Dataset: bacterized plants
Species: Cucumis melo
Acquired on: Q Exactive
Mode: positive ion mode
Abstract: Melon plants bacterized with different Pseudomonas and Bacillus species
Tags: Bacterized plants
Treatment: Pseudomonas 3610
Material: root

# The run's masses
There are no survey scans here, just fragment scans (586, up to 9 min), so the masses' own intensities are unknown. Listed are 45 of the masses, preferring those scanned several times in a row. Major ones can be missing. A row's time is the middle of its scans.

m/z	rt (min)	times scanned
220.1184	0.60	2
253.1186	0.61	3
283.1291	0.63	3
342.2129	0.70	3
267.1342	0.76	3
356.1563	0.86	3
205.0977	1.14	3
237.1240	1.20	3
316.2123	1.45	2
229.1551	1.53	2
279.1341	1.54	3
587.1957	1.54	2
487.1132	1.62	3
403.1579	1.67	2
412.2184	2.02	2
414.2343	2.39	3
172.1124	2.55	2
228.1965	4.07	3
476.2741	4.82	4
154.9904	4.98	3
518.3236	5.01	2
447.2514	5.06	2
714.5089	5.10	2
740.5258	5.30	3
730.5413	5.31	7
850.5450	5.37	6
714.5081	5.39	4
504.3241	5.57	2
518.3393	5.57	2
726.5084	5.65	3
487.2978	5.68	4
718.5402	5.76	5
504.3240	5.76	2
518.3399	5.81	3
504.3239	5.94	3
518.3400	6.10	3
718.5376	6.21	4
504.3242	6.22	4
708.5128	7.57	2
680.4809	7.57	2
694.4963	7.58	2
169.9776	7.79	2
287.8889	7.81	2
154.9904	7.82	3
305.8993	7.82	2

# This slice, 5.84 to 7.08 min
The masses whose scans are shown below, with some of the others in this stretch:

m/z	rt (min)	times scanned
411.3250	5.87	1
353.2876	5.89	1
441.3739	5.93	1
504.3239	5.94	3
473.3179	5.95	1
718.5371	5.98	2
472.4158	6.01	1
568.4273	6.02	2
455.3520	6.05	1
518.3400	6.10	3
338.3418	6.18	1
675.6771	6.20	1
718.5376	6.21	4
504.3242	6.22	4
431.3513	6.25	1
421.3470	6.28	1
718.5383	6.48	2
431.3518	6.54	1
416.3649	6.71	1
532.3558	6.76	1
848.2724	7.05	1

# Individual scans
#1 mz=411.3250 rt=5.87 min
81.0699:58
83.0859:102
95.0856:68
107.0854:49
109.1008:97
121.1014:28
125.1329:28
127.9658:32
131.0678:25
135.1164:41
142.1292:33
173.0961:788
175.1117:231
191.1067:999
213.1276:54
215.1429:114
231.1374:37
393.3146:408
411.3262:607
Composition C28H43O2+; not identified further. Confidence 1.00. Likely class: Steroids and steroid derivatives.
Annotated peaks: 81.0699: C6H9+; 83.0859: C6H11+; 95.0856: C7H11+; 107.0854: C8H11+; 109.1008: C8H13+; 135.1164: C10H15+; 173.0961: C12H13O+; 175.1117: C12H15O+; 191.1067: C12H15O2+; 213.1276: C15H17O+; 215.1429: C15H19O+; 393.3146: C28H41O+ (loss of H2O); 411.3262: precursor

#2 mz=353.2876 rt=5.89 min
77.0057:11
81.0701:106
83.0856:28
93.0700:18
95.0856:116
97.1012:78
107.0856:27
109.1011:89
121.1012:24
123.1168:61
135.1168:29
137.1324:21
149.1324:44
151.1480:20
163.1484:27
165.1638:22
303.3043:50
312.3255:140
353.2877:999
Small ions: 165.1638 C12H21+, 163.1484 C12H19+, 151.1480 C11H19+, 149.1324 C11H17+, 137.1324 C10H17+, 135.1168 C10H15+, 123.1168 C9H15+, 121.1012 C9H13+, 109.1011 C8H13+, 107.0856 C8H11+, 97.1012 C7H13+, 95.0856 C7H11+, 93.0700 C7H9+, 83.0856 C6H11+, 81.0701 C6H9+.

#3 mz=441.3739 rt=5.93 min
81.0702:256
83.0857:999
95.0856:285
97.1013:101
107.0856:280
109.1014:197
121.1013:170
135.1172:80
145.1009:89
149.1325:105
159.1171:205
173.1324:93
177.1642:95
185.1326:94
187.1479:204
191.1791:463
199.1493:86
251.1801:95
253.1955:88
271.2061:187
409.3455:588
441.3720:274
Composition C30H49O2+; not identified further. Confidence 1.00.
Annotated peaks: 81.0702: C6H9+; 83.0857: C6H11+; 95.0856: C7H11+; 97.1013: C7H13+; 107.0856: C8H11+; 109.1014: C8H13+; 121.1013: C9H13+; 135.1172: C10H15+; 145.1009: C11H13+; 149.1325: C11H17+; 159.1171: C12H15+; 173.1324: C13H17+; 177.1642: C13H21+; 185.1326: C14H17+; 187.1479: C14H19+; 191.1791: C14H23+; 199.1493: C15H19+; 253.1955: C19H25+; 271.2061: C19H27O+; 409.3455: C29H45O+ (loss of CH4O); 441.3720: precursor

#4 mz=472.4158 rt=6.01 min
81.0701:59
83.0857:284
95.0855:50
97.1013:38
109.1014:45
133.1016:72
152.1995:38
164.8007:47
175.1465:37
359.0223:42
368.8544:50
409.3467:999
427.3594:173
Ion formula probably C31H54NO2+. Confidence 0.78.
Annotated peaks: 81.0701: C6H9+; 83.0857: C6H11+; 95.0855: C7H11+; 109.1014: C8H13+; 133.1016: C10H13+; 409.3467: C29H45O+; 427.3594: C29H47O2+ (loss of C2H7N)

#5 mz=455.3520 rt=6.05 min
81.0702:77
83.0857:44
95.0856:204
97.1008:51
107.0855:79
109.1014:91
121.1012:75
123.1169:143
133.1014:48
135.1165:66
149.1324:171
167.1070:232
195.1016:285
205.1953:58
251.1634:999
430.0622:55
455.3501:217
Composition C30H47O3+; not identified further. Confidence 1.00.
Annotated peaks: 81.0702: C6H9+; 83.0857: C6H11+; 95.0856: C7H11+; 97.1008: C7H13+; 107.0855: C8H11+; 109.1014: C8H13+; 121.1012: C9H13+; 123.1169: C9H15+; 133.1014: C10H13+; 135.1165: C10H15+; 149.1324: C11H17+; 167.1070: C10H15O2+; 195.1016: C11H15O3+; 205.1953: C15H25+; 251.1634: C15H23O3+; 455.3501: precursor
Ranked candidates for C30H46O3 [M+H]+: 20% CC1=CCCC2(CC(CC(C)C)C3=C(O2)C(C)(C)C(=O)C(C)(C)C3=O)C2CC(C)(C)C2CC1; 16% C=C1CCCC2(C)OC3=C(C(=O)C(C)(C)C(=O)C3(C)C)C(CC(C)C)C2CC2C1CC2(C)C; 12% CC(C)CC1C2=C(OC3(C)C=C4C(C(C)C)CCC(C)C4CC13)C(C)(C)C(=O)C(C)(C)C2=O; 7% C=C1CCC2C(CC(C)C)C3=C(OC2(C)CCC2C1CC2(C)C)C(C)(C)C(=O)C(C)(C)C3=O; 45% not listed

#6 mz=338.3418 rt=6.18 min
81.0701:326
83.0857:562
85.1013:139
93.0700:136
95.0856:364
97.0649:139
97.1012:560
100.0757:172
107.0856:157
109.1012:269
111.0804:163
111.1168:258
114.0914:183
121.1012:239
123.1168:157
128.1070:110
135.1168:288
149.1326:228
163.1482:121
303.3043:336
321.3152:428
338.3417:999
Composition C22H44NO+; not identified further. Confidence 1.00. Likely class: Fatty Acyls. Possibly formed in the source.
Annotated peaks: 81.0701: C6H9+; 83.0857: C6H11+; 85.1013: C6H13+; 93.0700: C7H9+; 95.0856: C7H11+; 97.0649: C6H9O+; 97.1012: C7H13+; 100.0757: C5H10NO+; 107.0856: C8H11+; 109.1012: C8H13+; 111.0804: C7H11O+; 111.1168: C8H15+; 114.0914: C6H12NO+; 121.1012: C9H13+; 123.1168: C9H15+; 128.1070: C7H14NO+; 135.1168: C10H15+; 149.1326: C11H17+; 163.1482: C12H19+; 303.3043: C22H39+ (loss of H2O + NH3); 321.3152: C22H41O+ (loss of NH3); 338.3417: precursor

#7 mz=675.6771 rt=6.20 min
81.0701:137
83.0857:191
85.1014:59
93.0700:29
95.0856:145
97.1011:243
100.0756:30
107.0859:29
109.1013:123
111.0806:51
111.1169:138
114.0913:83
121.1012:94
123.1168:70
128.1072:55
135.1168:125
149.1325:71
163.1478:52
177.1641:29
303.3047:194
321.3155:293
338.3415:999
Composition C44H87N2O2+; not identified further. Confidence 0.99. Likely class: Fatty Acyls.
Annotated peaks: 81.0701: C6H9+; 83.0857: C6H11+; 85.1014: C6H13+; 95.0856: C7H11+; 97.1011: C7H13+; 109.1013: C8H13+; 111.0806: C7H11O+; 111.1169: C8H15+; 114.0913: C6H12NO+; 121.1012: C9H13+; 123.1168: C9H15+; 128.1072: C7H14NO+; 135.1168: C10H15+; 149.1325: C11H17+; 163.1478: C12H19+; 303.3047: C22H39+; 321.3155: C22H41O+; 338.3415: C22H44NO+

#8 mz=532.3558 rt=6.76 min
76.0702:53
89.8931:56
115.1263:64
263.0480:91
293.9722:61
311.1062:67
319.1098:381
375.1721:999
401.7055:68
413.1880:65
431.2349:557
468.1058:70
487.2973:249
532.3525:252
Neutral losses: C2H7N to 487.2973. Tentative formulas, best first: C31H51NO4P+ 0.24.

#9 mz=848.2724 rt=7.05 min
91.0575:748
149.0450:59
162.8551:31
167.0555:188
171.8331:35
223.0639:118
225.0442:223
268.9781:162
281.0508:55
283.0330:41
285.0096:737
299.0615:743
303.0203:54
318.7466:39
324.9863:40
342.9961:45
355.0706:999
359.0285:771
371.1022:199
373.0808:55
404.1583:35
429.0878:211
Reads as siloxane background ion. Confidence 0.95.

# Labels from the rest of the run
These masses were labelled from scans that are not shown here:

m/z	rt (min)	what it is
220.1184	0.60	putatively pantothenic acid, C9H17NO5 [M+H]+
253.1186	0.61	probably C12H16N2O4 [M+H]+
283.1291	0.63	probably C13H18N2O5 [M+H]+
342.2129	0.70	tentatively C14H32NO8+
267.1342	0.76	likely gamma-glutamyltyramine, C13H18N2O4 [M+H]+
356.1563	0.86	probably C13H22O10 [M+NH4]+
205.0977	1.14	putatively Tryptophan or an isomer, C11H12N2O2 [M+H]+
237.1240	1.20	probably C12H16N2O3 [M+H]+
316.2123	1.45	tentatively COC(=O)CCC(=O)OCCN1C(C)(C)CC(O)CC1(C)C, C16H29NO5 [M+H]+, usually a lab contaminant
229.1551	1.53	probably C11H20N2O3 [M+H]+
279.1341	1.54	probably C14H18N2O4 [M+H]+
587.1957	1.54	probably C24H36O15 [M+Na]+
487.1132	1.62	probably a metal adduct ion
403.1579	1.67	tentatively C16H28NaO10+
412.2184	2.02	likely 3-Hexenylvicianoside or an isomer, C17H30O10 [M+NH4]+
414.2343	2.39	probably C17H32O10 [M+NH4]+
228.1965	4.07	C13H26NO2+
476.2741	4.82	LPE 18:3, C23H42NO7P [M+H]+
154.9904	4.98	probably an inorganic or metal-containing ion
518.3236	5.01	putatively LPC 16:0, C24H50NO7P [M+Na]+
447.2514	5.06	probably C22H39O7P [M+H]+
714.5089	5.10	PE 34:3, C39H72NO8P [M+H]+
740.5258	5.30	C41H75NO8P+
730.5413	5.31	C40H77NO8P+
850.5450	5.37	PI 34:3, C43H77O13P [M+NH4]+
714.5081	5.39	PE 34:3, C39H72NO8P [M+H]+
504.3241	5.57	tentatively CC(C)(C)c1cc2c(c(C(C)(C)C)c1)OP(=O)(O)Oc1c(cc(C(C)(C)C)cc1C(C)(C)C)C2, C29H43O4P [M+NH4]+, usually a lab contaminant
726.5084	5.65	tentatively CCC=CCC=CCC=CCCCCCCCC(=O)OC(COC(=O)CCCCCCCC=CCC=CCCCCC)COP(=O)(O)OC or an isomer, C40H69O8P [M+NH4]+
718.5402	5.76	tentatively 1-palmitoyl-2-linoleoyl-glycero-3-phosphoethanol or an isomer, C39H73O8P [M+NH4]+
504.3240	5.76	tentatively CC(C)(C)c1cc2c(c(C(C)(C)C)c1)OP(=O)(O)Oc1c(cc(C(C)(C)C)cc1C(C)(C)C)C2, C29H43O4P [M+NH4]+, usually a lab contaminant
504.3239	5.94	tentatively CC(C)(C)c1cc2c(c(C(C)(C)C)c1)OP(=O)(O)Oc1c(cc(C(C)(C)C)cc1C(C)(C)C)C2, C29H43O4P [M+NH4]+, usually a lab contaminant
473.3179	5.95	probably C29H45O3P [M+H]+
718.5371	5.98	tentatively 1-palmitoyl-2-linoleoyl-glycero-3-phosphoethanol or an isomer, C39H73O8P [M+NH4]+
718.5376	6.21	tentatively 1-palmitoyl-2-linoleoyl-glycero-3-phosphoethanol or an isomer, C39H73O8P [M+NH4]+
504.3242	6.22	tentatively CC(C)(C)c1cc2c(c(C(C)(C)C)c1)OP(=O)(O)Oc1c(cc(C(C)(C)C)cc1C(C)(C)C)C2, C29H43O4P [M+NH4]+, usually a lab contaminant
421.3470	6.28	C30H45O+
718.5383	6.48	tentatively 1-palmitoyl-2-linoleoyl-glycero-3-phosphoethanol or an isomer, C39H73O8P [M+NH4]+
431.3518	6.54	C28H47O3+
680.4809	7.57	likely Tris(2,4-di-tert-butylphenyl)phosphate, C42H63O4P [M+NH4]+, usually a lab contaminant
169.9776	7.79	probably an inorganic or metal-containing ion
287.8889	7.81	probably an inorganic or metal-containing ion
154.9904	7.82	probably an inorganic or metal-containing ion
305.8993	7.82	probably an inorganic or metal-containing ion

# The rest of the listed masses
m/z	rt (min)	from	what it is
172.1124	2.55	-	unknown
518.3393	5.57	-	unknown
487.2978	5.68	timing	probably [M+H]+ of the molecule that gives 504.3240 (C29H43O4P), usually a lab contaminant
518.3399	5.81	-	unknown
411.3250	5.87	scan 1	C28H43O2+
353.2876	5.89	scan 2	unknown
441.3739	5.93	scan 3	C30H49O2+
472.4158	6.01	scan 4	tentatively C31H54NO2+
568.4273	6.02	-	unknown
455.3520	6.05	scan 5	C30H47O3+
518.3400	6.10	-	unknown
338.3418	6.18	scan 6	C22H44NO+
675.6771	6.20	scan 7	C44H87N2O2+
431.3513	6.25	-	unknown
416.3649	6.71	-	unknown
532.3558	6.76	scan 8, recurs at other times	unknown (perhaps background, or a peak's tail)
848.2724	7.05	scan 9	probably a siloxane background ion
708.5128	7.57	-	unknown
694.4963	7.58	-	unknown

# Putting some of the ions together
- At 5.76 min, 2 masses probably come from one molecule, tentatively CC(C)(C)c1cc2c(c(C(C)(C)C)c1)OP(=O)(O)Oc1c(cc(C(C)(C)C)cc1C(C)(C)C)C2 (C29H43O4P), usually a lab contaminant: 504.3240 [M+NH4]+ and 487.2978 [M+H]+.